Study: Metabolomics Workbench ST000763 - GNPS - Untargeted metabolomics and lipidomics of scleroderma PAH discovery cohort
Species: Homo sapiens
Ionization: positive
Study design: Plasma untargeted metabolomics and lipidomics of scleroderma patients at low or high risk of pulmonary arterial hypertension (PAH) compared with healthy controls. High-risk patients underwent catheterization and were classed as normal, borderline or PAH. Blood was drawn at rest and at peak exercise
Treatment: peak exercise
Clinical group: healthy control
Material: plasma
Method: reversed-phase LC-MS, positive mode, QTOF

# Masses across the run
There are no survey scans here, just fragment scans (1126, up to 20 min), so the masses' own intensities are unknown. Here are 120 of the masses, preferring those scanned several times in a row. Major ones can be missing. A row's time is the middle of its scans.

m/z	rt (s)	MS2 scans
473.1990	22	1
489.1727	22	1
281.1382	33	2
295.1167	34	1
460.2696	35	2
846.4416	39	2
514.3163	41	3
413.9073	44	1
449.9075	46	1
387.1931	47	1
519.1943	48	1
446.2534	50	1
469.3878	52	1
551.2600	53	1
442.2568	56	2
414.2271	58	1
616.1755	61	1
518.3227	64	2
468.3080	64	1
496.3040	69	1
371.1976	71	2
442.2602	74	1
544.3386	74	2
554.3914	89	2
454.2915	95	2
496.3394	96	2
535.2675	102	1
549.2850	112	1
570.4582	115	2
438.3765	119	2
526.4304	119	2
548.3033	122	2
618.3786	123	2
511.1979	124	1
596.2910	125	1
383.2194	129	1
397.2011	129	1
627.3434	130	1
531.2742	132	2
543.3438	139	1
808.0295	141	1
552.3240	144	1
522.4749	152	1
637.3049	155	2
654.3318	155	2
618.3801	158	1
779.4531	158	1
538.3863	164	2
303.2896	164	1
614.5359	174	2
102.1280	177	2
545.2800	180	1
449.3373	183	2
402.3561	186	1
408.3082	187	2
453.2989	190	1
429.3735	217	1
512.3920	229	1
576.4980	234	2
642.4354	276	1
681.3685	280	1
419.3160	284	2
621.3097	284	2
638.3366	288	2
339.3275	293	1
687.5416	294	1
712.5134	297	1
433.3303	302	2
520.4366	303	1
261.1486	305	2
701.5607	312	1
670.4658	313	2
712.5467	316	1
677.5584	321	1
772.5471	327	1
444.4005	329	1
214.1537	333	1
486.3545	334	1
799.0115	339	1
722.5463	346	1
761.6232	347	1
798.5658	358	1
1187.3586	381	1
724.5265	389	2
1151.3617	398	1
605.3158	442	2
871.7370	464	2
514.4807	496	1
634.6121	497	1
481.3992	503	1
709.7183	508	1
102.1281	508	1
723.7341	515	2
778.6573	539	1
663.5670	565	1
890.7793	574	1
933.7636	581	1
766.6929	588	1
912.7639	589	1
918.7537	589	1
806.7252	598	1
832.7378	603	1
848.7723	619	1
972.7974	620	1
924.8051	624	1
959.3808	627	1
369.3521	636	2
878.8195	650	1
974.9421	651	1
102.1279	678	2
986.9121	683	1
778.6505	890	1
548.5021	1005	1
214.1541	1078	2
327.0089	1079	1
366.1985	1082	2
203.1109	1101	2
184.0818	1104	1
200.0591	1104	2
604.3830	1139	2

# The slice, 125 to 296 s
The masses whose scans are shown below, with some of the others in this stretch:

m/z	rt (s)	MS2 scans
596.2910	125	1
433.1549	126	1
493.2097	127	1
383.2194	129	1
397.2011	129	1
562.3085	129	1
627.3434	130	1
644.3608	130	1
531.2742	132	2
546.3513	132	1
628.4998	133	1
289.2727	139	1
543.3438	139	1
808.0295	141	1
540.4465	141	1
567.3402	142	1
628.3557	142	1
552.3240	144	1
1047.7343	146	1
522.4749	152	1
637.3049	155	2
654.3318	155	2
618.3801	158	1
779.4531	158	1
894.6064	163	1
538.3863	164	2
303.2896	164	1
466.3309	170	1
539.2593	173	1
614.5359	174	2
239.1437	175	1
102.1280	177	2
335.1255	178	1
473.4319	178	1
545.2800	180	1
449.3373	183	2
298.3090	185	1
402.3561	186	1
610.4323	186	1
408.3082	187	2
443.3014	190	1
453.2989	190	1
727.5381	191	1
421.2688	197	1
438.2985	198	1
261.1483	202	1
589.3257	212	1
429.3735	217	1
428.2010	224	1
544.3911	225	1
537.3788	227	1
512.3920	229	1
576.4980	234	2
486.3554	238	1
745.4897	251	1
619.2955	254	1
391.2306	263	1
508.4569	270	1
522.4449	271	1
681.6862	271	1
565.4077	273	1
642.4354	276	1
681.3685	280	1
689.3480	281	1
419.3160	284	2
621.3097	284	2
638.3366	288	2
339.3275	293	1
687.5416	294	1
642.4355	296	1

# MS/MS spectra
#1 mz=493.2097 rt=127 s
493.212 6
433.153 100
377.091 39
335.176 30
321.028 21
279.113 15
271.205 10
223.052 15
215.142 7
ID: Formula candidates: C26H29N4O6+ 0.15.

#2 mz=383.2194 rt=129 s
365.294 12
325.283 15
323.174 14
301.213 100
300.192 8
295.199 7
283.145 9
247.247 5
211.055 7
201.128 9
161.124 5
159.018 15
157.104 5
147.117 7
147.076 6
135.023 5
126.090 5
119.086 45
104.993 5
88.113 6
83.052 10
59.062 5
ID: Tentative composition C22H32NaO4+. Confidence 0.80.
Chance of each structure for C22H32O4 [M+Na]+: Gibberosene a, CC(=O)OC1c2oc(cc2C(C)C)C(C)CCC=C(C)CCC2OC21C 0.08; C=CC(=C)CCC1(C)C(C)CCC23C4OC(CC2C(OC(C)=O)O4)CC13 0.08; not listed 0.84
Peak assignments: 119.086 = C9H11+; 147.117 = C11H15+; 201.128 = C14H17O+; 301.213 = C18H30NaO2+ (C4H2O2 lost)

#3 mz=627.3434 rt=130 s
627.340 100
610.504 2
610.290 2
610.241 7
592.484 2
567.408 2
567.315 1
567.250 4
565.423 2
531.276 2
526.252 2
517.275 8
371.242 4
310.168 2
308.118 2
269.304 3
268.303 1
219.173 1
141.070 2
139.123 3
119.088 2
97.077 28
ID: By mass alone: 139.123 C8H15N2+, 97.077 C5H9N2+.

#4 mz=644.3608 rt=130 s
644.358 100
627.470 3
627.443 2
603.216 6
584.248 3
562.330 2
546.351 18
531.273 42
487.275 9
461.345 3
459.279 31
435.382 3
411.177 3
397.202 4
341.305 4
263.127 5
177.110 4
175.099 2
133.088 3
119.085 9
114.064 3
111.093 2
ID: By mass alone: 119.085 C9H11+, 111.093 C6H11N2+.

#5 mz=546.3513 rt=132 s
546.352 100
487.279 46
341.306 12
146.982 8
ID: Probably LPC 18:0, C26H54NO7P, as [M+Na]+. Confidence 0.74.
Peak assignments: 146.982 = C2H5NaO4P+; 341.306 = C21H41O3+; 487.279 = C23H45NaO7P+ (C3H9N lost); 546.352 = C26H54NNaO7P+ (precursor)

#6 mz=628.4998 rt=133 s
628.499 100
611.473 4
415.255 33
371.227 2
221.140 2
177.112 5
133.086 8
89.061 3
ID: Ion C32H70NO10+, likely [M+NH4]+ of C32H66O10; structure open. Confidence 0.83.
Chance of each structure for C32H66O10 [M+NH4]+: CCCCCCCCCCCCCCOCCOCCOCCOCCOCCOCCOCCOCCOCCO 0.44; CCCCCCCCCCCCC(C)OCCOCCOCCOCCOCCOCCOCCOCCOCCO (in silico) 0.03; not listed 0.53
Peak assignments: 89.061 = C4H9O2+; 133.086 = C6H13O3+; 177.112 = C8H17O4+; 221.140 = C10H21O5+; 371.227 = C16H35O9+; 415.255 = C18H39O10+; 611.473 = C32H67O10+ (NH3 lost); 628.499 = C32H70NO10+ (precursor)

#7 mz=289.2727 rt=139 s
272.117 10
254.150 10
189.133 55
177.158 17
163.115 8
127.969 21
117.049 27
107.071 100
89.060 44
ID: Tentative composition C17H37O3+. This scan alone may not settle the call. Confidence 0.74.
Peak assignments: 107.071 = C4H11O3+

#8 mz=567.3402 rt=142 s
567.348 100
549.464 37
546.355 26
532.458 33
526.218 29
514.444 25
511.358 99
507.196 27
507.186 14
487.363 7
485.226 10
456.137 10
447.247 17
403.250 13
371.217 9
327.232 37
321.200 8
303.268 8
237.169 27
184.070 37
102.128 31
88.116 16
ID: By mass alone: 102.128 C6H16N+.

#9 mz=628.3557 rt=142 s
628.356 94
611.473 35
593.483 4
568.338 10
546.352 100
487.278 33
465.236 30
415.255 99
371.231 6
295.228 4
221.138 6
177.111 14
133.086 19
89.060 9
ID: Mass differences fit C2H4O2 to 568.338. By mass alone: 89.060 C4H9O2+.

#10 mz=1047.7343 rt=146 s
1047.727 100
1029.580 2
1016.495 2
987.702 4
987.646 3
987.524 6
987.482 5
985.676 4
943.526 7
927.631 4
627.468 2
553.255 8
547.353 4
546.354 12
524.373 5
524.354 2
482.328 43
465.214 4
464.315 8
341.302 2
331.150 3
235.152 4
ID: A weak lead: LPC 18:0, C26H54NO7P, [2M+H]+. This ion alone may not settle the call. Confidence 0.69.
Peak assignments: 235.152 = C11H23O5+; 341.302 = C21H41O3+; 987.702 = C51H105O13P2+ (CH4N2O lost); 1047.727 = C52H109N2O14P2+ (precursor)

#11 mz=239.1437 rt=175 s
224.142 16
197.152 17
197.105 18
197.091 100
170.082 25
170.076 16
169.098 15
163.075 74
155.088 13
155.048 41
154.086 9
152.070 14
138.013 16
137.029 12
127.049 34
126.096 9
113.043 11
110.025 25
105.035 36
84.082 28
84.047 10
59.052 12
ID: No confident match or formula.

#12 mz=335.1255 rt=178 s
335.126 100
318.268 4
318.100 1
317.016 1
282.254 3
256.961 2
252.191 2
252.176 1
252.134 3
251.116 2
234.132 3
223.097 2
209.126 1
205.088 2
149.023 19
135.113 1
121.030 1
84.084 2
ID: [M+Na]+ of C19H20O4; probably Benzyl butyl phthalate, CCCCOC(=O)c1ccccc1C(=O)OCc1ccccc1 or a near isomer. Confidence 0.80. Class: Benzene and substituted derivatives. This ion alone may not settle the call.
Peak assignments: 121.030 = C7H5O2+; 149.023 = C8H5O3+; 223.097 = C12H15O4+; 335.126 = C19H20NaO4+ (precursor)

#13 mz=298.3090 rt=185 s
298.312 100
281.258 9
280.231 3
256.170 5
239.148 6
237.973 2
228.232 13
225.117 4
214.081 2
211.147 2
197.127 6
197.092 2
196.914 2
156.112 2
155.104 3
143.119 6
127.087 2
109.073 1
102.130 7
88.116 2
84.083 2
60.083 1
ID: Unknown.

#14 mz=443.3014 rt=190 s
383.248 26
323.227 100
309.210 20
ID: Formula candidates: C25H39N4O3+ 0.08.

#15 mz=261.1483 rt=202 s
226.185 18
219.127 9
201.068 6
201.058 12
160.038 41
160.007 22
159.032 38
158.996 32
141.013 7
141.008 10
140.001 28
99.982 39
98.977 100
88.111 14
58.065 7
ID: By mass alone: 88.111 C5H14N+, 58.065 C3H8N+.

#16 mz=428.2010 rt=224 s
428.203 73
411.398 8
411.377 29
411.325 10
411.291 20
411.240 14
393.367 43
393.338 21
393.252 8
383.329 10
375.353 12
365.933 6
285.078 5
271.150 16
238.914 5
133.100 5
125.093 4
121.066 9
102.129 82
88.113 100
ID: By mass alone: 121.066 C8H9O+, 102.129 C6H16N+, 88.113 C5H14N+.

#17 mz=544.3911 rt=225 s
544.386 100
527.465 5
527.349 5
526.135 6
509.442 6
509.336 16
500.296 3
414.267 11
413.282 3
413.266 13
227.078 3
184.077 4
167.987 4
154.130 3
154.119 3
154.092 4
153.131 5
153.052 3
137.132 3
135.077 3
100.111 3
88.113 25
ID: By mass alone: 100.111 C6H14N+, 88.113 C5H14N+.

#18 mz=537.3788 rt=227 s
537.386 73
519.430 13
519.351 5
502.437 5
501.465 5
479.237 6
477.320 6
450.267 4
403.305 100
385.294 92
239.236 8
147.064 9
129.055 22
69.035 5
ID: Formula candidates: C31H53O7+ 0.58. If right, neutral C31H52O7, [M+H]+. Assuming C31H53O7+: peaks explained: 477.320 C28H45O6+, 403.305 C22H43O6+, 385.294 C22H41O5+, 239.236 C16H31O+, 147.064 C6H11O4+, 129.055 C6H9O3+.

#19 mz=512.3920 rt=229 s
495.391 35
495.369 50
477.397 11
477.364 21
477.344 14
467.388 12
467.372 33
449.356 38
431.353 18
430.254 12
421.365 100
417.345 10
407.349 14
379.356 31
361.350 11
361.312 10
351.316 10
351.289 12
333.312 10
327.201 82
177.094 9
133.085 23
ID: Tentative composition C29H54NO6+. Confidence 0.65.
Peak assignments: 333.312 = C23H41O+; 351.289 = C22H39O3+; 361.312 = C24H41O2+; 379.356 = C25H47O2+; 407.349 = C26H47O3+; 421.365 = C27H49O3+ (C2H5NO3 lost); 431.353 = C28H47O3+; 467.372 = C28H51O5+ (CH3NO lost); 495.369 = C29H51O6+ (NH3 lost)

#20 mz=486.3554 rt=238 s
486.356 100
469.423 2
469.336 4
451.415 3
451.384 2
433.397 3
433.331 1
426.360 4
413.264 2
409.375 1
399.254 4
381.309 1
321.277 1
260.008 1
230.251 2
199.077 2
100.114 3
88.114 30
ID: Tentative composition C28H49NNaO4+. This ion alone may not settle the call.

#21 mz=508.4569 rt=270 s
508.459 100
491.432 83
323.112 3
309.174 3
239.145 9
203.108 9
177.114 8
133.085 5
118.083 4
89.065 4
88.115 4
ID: Tentatively 2-[2-[2-[2-(2-octadecoxyethoxy)ethoxy]ethoxy]ethoxy]ethanol, CCCCCCCCCCCCCCCCCCOCCOCCOCCOCCOCCO or a related isomer (C28H58O6, [M+NH4]+). Confidence 0.52. Class: Organooxygen compounds.
Peak assignments: 491.432 = C28H59O6+ (NH3 lost); 508.459 = C28H62NO6+ (precursor)

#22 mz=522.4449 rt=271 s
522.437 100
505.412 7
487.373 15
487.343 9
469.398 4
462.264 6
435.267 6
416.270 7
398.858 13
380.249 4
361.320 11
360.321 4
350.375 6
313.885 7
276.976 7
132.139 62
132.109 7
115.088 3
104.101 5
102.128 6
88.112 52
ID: By mass alone: 132.139 C7H18NO+, 102.128 C6H16N+, 88.112 C5H14N+.

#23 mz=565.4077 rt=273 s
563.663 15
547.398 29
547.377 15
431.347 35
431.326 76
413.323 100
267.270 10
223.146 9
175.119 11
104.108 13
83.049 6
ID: Mass differences fit H2O to 547.398. By mass alone: 104.108 C5H14NO+.

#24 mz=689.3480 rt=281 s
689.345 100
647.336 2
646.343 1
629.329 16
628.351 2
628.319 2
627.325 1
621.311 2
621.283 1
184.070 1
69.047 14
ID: Mass differences fit C2H2O to 647.336, C2H4O2 to 629.329.

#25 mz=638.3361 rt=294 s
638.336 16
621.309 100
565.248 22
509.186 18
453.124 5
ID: Tentative composition C33H54NO7P2+. Confidence 0.59.
Chance of each structure for C33H50O7P2 [M+NH4]+: CC(C)(C)c1ccc(OP2OCC3(CO2)COP(=O)(Oc2ccc(C(C)(C)C)cc2C(C)(C)C)OC3)c(C(C)(C)C)c1 0.39; not listed 0.61
Peak assignments: 453.124 = C21H27O7P2+; 509.186 = C25H35O7P2+; 565.248 = C29H43O7P2+ (C4H11N lost); 621.309 = C33H51O7P2+ (NH3 lost); 638.336 = C33H54NO7P2+ (precursor)

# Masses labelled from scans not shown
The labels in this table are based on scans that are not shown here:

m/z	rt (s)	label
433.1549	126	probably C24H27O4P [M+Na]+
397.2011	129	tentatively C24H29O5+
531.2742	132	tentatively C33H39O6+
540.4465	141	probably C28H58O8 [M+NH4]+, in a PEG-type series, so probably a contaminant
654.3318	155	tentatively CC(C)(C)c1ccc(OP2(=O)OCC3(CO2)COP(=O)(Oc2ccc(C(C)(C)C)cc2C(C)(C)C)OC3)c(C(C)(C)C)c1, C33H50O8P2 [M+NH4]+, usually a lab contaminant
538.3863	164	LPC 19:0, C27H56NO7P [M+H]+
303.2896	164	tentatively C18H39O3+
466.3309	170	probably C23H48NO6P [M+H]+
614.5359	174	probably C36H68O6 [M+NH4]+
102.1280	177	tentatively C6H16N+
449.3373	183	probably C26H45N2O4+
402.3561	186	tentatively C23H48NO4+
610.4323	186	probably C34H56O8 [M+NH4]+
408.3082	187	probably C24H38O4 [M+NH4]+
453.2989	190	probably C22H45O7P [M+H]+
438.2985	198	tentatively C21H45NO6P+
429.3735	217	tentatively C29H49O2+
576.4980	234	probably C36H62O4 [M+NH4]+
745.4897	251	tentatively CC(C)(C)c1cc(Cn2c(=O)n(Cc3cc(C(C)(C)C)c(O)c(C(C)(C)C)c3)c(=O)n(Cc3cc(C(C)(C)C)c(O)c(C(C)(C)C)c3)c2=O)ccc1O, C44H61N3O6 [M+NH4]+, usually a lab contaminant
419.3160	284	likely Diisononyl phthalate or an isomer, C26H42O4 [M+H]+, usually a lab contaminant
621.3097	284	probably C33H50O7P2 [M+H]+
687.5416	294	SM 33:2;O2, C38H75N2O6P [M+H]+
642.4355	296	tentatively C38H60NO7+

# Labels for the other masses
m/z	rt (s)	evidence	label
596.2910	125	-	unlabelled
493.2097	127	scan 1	unlabelled
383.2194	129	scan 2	tentatively C22H32NaO4+
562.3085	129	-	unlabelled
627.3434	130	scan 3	unlabelled
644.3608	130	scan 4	unlabelled
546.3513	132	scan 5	likely LPC 18:0, C26H54NO7P [M+Na]+
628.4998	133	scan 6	probably C32H66O10 [M+NH4]+, in a PEG-type series, so probably a contaminant
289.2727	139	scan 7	tentatively C17H37O3+
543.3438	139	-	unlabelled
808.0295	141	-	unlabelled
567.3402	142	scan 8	unlabelled
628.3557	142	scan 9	unlabelled
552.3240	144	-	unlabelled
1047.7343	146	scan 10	tentatively LPC 18:0, C26H54NO7P [2M+H]+
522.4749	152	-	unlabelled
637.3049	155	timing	probably [M+H]+ of the molecule that gives 654.3318 (C33H50O8P2), usually a lab contaminant
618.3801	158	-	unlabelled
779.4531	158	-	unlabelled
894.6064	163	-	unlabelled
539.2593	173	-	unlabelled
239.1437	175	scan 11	unlabelled
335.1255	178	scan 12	likely Benzyl butyl phthalate or an isomer, C19H20O4 [M+Na]+, usually a lab contaminant
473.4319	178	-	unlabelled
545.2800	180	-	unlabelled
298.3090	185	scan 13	unlabelled
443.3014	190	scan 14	unlabelled
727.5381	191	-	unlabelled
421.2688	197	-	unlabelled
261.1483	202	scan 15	unlabelled
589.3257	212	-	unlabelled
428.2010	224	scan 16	unlabelled
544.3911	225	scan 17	unlabelled
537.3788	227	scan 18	unlabelled
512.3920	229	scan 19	tentatively C29H54NO6+
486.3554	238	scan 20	tentatively C28H49NNaO4+
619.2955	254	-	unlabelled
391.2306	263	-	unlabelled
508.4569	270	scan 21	tentatively 2-[2-[2-[2-(2-octadecoxyethoxy)ethoxy]ethoxy]ethoxy]ethanol or an isomer, C28H58O6 [M+NH4]+, usually a lab contaminant
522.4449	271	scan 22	unlabelled
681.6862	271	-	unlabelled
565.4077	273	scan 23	unlabelled
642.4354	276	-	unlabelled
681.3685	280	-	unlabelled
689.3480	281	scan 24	unlabelled
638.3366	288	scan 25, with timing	probably [M+NH4]+ of the molecule that gives 621.3097 (C33H50O7P2)
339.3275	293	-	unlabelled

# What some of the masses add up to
- At 155 s, 2 masses probably come from one molecule, tentatively CC(C)(C)c1ccc(OP2(=O)OCC3(CO2)COP(=O)(Oc2ccc(C(C)(C)C)cc2C(C)(C)C)OC3)c(C(C)(C)C)c1 (C33H50O8P2), usually a lab contaminant: 654.3318 [M+NH4]+ and 637.3049 [M+H]+.
- At 284 s, 2 masses probably come from one molecule, C33H50O7P2: 621.3097 [M+H]+ and 638.3366 [M+NH4]+.